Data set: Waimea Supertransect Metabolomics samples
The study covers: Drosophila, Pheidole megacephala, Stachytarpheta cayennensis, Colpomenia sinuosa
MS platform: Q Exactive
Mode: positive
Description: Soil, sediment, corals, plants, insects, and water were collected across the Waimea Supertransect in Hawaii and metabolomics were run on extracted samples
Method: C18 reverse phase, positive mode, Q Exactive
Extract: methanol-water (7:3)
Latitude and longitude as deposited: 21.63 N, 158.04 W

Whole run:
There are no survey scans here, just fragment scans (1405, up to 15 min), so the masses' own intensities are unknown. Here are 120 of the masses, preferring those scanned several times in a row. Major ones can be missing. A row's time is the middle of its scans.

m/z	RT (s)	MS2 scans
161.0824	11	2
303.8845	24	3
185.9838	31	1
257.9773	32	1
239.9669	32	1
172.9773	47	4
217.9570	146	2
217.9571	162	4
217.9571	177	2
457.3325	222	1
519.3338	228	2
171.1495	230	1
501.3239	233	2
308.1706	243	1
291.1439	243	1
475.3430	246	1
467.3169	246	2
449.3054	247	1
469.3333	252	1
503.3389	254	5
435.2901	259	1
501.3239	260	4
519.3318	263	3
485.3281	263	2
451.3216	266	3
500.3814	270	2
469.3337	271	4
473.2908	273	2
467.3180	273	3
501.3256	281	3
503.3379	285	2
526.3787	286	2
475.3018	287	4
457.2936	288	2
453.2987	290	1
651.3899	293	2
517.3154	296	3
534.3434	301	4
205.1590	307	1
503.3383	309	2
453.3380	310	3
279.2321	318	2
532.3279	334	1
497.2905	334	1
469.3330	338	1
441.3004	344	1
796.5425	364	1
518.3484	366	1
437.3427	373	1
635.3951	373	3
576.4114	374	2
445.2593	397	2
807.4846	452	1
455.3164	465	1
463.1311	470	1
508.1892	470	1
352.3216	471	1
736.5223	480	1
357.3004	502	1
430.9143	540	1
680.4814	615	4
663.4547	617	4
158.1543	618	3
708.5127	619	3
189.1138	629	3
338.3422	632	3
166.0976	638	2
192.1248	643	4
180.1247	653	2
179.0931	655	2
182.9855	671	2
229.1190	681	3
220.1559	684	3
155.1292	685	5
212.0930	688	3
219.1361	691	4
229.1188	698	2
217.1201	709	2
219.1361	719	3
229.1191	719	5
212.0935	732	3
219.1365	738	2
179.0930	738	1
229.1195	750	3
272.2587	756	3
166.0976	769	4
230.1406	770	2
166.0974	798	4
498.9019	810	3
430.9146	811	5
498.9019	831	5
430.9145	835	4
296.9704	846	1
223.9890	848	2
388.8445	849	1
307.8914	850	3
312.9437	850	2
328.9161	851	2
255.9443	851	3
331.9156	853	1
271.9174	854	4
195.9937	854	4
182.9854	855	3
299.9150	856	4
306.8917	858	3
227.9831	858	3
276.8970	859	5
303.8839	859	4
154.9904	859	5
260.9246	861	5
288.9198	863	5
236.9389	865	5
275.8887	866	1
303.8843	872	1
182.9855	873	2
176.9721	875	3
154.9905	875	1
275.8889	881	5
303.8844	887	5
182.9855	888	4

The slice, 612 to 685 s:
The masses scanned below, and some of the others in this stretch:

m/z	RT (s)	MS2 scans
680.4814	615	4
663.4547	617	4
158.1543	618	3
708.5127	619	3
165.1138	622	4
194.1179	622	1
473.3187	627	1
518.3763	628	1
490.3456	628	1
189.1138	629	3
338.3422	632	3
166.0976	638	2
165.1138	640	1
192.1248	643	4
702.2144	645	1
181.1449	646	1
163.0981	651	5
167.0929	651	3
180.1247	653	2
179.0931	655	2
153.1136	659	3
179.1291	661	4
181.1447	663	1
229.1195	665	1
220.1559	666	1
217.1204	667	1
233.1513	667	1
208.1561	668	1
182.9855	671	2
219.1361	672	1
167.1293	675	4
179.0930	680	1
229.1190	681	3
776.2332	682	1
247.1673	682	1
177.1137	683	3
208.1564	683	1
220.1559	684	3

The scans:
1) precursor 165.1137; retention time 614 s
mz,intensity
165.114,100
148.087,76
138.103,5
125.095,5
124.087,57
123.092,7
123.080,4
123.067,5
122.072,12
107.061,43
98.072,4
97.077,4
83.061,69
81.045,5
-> The ion is C8H13N4+.
Assigned peaks:
  165.114 = C8H13N4+ precursor
  148.087 = C8H10N3+ loss of NH3
  138.103 = C7H12N3+ loss of HCN
  124.087 = C6H10N3+ loss of C2H3N
  123.092 = C7H11N2+ loss of CH2N2
  123.067 = C5H7N4+ loss of C3H6
  122.072 = C6H8N3+ loss of C2H5N
  107.061 = C6H7N2+ loss of C2H6N2
  98.072 = C4H8N3+ loss of C4H5N
  97.077 = C5H9N2+ loss of C3H4N2
  83.061 = C4H7N2+ loss of C4H6N2
  81.045 = C4H5N2+ loss of C4H8N2

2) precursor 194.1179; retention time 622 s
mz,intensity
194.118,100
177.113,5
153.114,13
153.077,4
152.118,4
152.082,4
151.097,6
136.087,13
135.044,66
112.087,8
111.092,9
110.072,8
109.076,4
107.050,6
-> The ion is C11H16NO2+.
Assigned peaks:
  194.118 = C11H16NO2+ precursor
  135.044 = C8H7O2+ loss of C3H9N
  107.050 = C7H7O+ loss of C4H9NO

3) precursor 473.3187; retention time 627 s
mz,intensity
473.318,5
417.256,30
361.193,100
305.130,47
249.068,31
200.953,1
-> Likely formula C29H45O3P ([M+H]+, ion C29H46O3P+). Likely class: Benzene and substituted derivatives.
Structure candidates for C29H45O3P [M+H]+, most likely first:
  CC(C)(C)c1ccc(OP(C)(=O)Oc2ccc(C(C)(C)C)cc2C(C)(C)C)c(C(C)(C)C)c1 25%
  bis(2,4-ditert-butylphenyl) methyl phosphite, COP(Oc1ccc(C(C)(C)C)cc1C(C)(C)C)Oc1ccc(C(C)(C)C)cc1C(C)(C)C 14%
  Cc1cc(C(C)(C)C)c(OP(O)Oc2ccc(C(C)(C)C)cc2C(C)(C)C)c(C(C)(C)C)c1 11%
  something else 50%
Assigned peaks:
  473.318 = C29H46O3P+ precursor
  417.256 = C25H38O3P+ loss of C4H8
  361.193 = C21H30O3P+
  305.130 = C17H22O3P+
  249.068 = C13H14O3P+

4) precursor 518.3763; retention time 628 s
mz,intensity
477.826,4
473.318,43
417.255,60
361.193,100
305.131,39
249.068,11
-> Ranked ion formulas (unconfirmed): C31H53NO3P+ 0.17.

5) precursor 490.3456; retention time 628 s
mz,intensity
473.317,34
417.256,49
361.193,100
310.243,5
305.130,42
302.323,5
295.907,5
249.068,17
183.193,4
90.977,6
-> Elutes with scan 3, and together they fit one molecule, C29H45O3P, as [M+H]+ there and [M+NH4]+ here. So this ion is probably C29H49NO3P+.
Assigned peaks:
  417.256 = C25H38O3P+ loss of C4H11N
  361.193 = C21H30O3P+
  249.068 = C13H14O3P+

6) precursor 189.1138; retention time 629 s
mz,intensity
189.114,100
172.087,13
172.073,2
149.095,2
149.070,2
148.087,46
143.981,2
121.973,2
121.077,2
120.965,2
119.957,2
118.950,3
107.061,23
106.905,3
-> The ion is C10H13N4+.
Assigned peaks:
  189.114 = C10H13N4+ precursor
  172.087 = C10H10N3+ loss of NH3
  148.087 = C8H10N3+ loss of C2H3N
  107.061 = C6H7N2+ loss of C4H6N2

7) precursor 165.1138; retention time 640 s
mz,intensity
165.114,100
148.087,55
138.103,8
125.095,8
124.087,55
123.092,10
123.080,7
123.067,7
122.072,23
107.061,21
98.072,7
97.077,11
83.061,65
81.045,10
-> The ion is C8H13N4+.
Assigned peaks:
  165.114 = C8H13N4+ precursor
  148.087 = C8H10N3+ loss of NH3
  138.103 = C7H12N3+ loss of HCN
  124.087 = C6H10N3+ loss of C2H3N
  123.092 = C7H11N2+ loss of CH2N2
  123.080 = C6H9N3+•
  123.067 = C5H7N4+ loss of C3H6
  122.072 = C6H8N3+ loss of C2H5N
  107.061 = C6H7N2+ loss of C2H6N2
  98.072 = C4H8N3+ loss of C4H5N
  97.077 = C5H9N2+ loss of C3H4N2
  83.061 = C4H7N2+ loss of C4H6N2
  81.045 = C4H5N2+ loss of C4H8N2

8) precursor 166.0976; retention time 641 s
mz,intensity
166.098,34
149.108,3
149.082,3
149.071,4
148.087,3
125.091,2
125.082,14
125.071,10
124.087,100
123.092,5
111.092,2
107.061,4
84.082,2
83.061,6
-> Likely formula C8H11N3O ([M+H]+, ion C8H12N3O+).
Structure candidates for C8H11N3O [M+H]+, most likely first:
  N-(2,5-dimethylpyrimidin-4-yl)acetamide, CC(=O)Nc1nc(C)ncc1C (in silico) 9%
  CC(=O)Nc1cnc(C)nc1C (in silico) 4%
  CC(=O)Nc1nc(C)cnc1C (in silico) 4%
  something else 83%
Assigned peaks:
  166.098 = C8H12N3O+ precursor
  125.071 = C6H9N2O+ loss of C2H3N
  124.087 = C6H10N3+ loss of C2H2O
  123.092 = C7H11N2+ loss of HNCO
  107.061 = C6H7N2+ loss of C2H5NO
  83.061 = C4H7N2+ loss of C4H5NO

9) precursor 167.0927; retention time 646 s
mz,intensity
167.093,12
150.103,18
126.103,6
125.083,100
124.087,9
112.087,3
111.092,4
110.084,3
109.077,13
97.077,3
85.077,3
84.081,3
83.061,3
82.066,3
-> The ion is C7H11N4O+. Likely class: Organonitrogen compounds.
Assigned peaks:
  167.093 = C7H11N4O+ precursor
  125.083 = C5H9N4+ loss of C2H2O
  124.087 = C6H10N3+ loss of HNCO
  111.092 = C6H11N2+ loss of CN2O
  109.077 = C6H9N2+ loss of CH2N2O

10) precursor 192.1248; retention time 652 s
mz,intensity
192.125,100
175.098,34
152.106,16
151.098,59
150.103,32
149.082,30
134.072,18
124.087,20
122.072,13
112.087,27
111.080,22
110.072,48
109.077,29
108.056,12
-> The ion is C9H14N5+.
Assigned peaks:
  192.125 = C9H14N5+ precursor
  175.098 = C9H11N4+ loss of NH3
  152.106 = C7H12N4+•
  151.098 = C7H11N4+ loss of C2H3N
  150.103 = C8H12N3+ loss of CH2N2
  149.082 = C7H9N4+ loss of C2H5N
  134.072 = C7H8N3+ loss of C2H6N2
  124.087 = C6H10N3+ loss of C3H4N2
  122.072 = C6H8N3+ loss of C3H6N2
  112.087 = C5H10N3+ loss of C4H4N2
  110.072 = C5H8N3+ loss of C4H6N2
  109.077 = C6H9N2+ loss of C3H5N3
  108.056 = C5H6N3+ loss of C4H8N2

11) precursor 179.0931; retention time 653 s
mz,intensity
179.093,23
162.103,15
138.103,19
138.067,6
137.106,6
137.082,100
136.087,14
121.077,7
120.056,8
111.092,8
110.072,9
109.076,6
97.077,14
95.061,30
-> The ion is C8H11N4O+.
Assigned peaks:
  179.093 = C8H11N4O+ precursor
  138.067 = C6H8N3O+ loss of C2H3N
  137.082 = C6H9N4+ loss of C2H2O
  136.087 = C7H10N3+ loss of HNCO
  121.077 = C7H9N2+ loss of CH2N2O
  120.056 = C6H6N3+ loss of C2H5NO
  111.092 = C6H11N2+ loss of C2N2O
  110.072 = C5H8N3+ loss of C3H3NO
  109.076 = C6H9N2+ loss of C2H2N2O
  97.077 = C5H9N2+ loss of C3H2N2O
  95.061 = C5H7N2+ loss of C3H4N2O

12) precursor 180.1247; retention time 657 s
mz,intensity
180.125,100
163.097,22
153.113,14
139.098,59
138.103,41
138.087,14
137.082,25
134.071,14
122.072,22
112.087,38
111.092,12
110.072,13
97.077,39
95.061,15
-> The ion is C8H14N5+.
Assigned peaks:
  180.125 = C8H14N5+ precursor
  153.113 = C7H13N4+ loss of HCN
  139.098 = C6H11N4+ loss of C2H3N
  138.103 = C7H12N3+ loss of CH2N2
  137.082 = C6H9N4+ loss of C2H5N
  134.071 = C7H8N3+ loss of CH6N2
  122.072 = C6H8N3+ loss of C2H6N2
  112.087 = C5H10N3+ loss of C3H4N2
  111.092 = C6H11N2+ loss of C2H3N3
  110.072 = C5H8N3+ loss of C3H6N2
  97.077 = C5H9N2+ loss of C3H5N3
  95.061 = C5H7N2+ loss of C3H7N3

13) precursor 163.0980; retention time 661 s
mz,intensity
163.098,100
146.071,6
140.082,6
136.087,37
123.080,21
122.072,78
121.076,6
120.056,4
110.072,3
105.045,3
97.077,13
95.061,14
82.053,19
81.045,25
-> The ion is C8H11N4+.
Assigned peaks:
  163.098 = C8H11N4+ precursor
  146.071 = C8H8N3+ loss of NH3
  136.087 = C7H10N3+ loss of HCN
  123.080 = C6H9N3+•
  122.072 = C6H8N3+ loss of C2H3N
  121.076 = C7H9N2+ loss of CH2N2
  120.056 = C6H6N3+ loss of C2H5N
  110.072 = C5H8N3+ loss of C3H3N
  97.077 = C5H9N2+ loss of C3H2N2
  95.061 = C5H7N2+ loss of C3H4N2
  81.045 = C4H5N2+ loss of C4H6N2

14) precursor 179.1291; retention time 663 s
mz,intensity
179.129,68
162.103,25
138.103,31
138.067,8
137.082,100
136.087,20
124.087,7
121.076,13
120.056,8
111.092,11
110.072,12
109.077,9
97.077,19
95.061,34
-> The ion is C9H15N4+.
Assigned peaks:
  179.129 = C9H15N4+ precursor
  162.103 = C9H12N3+ loss of NH3
  138.103 = C7H12N3+ loss of C2H3N
  137.082 = C6H9N4+ loss of C3H6
  136.087 = C7H10N3+ loss of C2H5N
  124.087 = C6H10N3+ loss of C3H5N
  121.076 = C7H9N2+ loss of C2H6N2
  120.056 = C6H6N3+ loss of C3H9N
  111.092 = C6H11N2+ loss of C3H4N2
  110.072 = C5H8N3+ loss of C4H7N
  109.077 = C6H9N2+ loss of C3H6N2
  97.077 = C5H9N2+ loss of C4H6N2
  95.061 = C5H7N2+ loss of C4H8N2

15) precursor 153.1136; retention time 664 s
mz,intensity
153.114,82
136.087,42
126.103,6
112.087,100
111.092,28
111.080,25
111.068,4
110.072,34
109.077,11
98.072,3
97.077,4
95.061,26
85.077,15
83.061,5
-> The ion is C7H13N4+.
Assigned peaks:
  153.114 = C7H13N4+ precursor
  136.087 = C7H10N3+ loss of NH3
  126.103 = C6H12N3+ loss of HCN
  112.087 = C5H10N3+ loss of C2H3N
  111.092 = C6H11N2+ loss of CH2N2
  110.072 = C5H8N3+ loss of C2H5N
  109.077 = C6H9N2+ loss of CH4N2
  97.077 = C5H9N2+ loss of C2H4N2
  95.061 = C5H7N2+ loss of C2H6N2
  85.077 = C4H9N2+ loss of C3H4N2
  83.061 = C4H7N2+ loss of C3H6N2

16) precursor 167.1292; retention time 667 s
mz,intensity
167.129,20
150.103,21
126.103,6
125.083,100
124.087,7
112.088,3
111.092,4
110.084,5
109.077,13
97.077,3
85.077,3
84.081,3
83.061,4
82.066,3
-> The ion is C8H15N4+.
Assigned peaks:
  167.129 = C8H15N4+ precursor
  150.103 = C8H12N3+ loss of NH3
  126.103 = C6H12N3+ loss of C2H3N
  125.083 = C5H9N4+ loss of C3H6
  124.087 = C6H10N3+ loss of C2H5N
  111.092 = C6H11N2+ loss of C2H4N2
  109.077 = C6H9N2+ loss of C2H6N2

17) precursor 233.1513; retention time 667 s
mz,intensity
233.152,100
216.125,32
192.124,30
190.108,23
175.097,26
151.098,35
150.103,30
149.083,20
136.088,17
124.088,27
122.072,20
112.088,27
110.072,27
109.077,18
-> The ion is C11H17N6+. This ion alone may not settle the call.
Assigned peaks:
  233.152 = C11H17N6+ precursor
  216.125 = C11H14N5+ loss of NH3
  151.098 = C7H11N4+ loss of C4H6N2
  150.103 = C8H12N3+ loss of C3H5N3
  149.083 = C7H9N4+ loss of C4H8N2
  136.088 = C7H10N3+ loss of C4H7N3
  124.088 = C6H10N3+
  122.072 = C6H8N3+
  112.088 = C5H10N3+
  110.072 = C5H8N3+
  109.077 = C6H9N2+

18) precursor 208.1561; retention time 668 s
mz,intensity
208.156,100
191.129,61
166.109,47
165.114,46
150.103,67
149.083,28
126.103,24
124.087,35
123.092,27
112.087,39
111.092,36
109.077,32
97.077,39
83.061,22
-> The ion is C10H18N5+.
Assigned peaks:
  208.156 = C10H18N5+ precursor
  191.129 = C10H15N4+ loss of NH3
  166.109 = C7H12N5+ loss of C3H6
  165.114 = C8H13N4+ loss of C2H5N
  150.103 = C8H12N3+ loss of C2H6N2
  149.083 = C7H9N4+ loss of C3H9N
  126.103 = C6H12N3+ loss of C4H6N2
  124.087 = C6H10N3+ loss of C4H8N2
  123.092 = C7H11N2+ loss of C3H7N3
  112.087 = C5H10N3+ loss of C5H8N2
  111.092 = C6H11N2+ loss of C4H7N3
  109.077 = C6H9N2+ loss of C4H9N3
  97.077 = C5H9N2+
  83.061 = C4H7N2+

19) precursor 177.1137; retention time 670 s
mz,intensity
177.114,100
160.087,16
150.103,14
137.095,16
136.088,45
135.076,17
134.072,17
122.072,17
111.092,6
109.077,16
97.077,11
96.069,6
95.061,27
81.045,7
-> The ion is C9H13N4+.
Assigned peaks:
  177.114 = C9H13N4+ precursor
  160.087 = C9H10N3+ loss of NH3
  150.103 = C8H12N3+ loss of HCN
  137.095 = C7H11N3+•
  136.088 = C7H10N3+ loss of C2H3N
  134.072 = C7H8N3+ loss of C2H5N
  122.072 = C6H8N3+ loss of C3H5N
  111.092 = C6H11N2+ loss of C3H2N2
  109.077 = C6H9N2+ loss of C3H4N2
  97.077 = C5H9N2+ loss of C4H4N2
  95.061 = C5H7N2+ loss of C4H6N2
  81.045 = C4H5N2+ loss of C5H8N2

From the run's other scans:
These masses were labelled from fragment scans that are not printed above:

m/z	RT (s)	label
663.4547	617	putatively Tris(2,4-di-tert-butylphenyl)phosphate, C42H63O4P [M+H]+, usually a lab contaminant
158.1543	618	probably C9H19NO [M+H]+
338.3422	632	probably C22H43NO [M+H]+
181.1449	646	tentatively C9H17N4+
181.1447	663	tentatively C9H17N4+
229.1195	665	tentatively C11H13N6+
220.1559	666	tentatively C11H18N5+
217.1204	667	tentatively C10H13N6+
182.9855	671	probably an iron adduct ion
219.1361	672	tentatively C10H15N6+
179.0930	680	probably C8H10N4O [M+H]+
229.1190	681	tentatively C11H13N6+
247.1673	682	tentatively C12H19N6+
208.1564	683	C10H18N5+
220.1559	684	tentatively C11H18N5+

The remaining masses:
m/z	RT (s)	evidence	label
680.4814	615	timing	probably [M+NH4]+ of the molecule that gives 663.4547 (putatively Tris(2,4-di-tert-butylphenyl)phosphate), usually a lab contaminant
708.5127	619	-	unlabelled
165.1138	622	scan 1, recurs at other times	C8H13N4+ (perhaps background, or a peak's tail)
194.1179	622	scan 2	C11H16NO2+
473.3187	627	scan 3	probably C29H45O3P [M+H]+
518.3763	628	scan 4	unlabelled
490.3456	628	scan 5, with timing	probably [M+NH4]+ of the molecule that gives 473.3187 (C29H45O3P)
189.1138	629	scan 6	C10H13N4+
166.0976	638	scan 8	probably C8H11N3O [M+H]+
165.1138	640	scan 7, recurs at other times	C8H13N4+ (perhaps background, or a peak's tail)
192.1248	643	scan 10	C9H14N5+
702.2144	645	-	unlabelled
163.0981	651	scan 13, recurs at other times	C8H11N4+ (perhaps background, or a peak's tail)
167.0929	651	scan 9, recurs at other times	C7H11N4O+ (perhaps background, or a peak's tail)
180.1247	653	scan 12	C8H14N5+
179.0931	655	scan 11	C8H11N4O+
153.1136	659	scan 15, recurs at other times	C7H13N4+ (perhaps background, or a peak's tail)
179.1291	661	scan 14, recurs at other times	C9H15N4+ (perhaps background, or a peak's tail)
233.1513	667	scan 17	probably C11H17N6+
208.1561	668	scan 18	C10H18N5+
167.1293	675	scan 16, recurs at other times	C8H15N4+ (perhaps background, or a peak's tail)
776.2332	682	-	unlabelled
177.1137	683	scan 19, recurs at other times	C9H13N4+ (perhaps background, or a peak's tail)

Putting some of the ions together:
- At 617 s, 2 masses probably come from one molecule, putatively Tris(2,4-di-tert-butylphenyl)phosphate (C42H63O4P), usually a lab contaminant: 663.4547 [M+H]+ and 680.4814 [M+NH4]+.
- At 627 s, 2 masses probably come from one molecule, C29H45O3P: 473.3187 [M+H]+ and 490.3456 [M+NH4]+.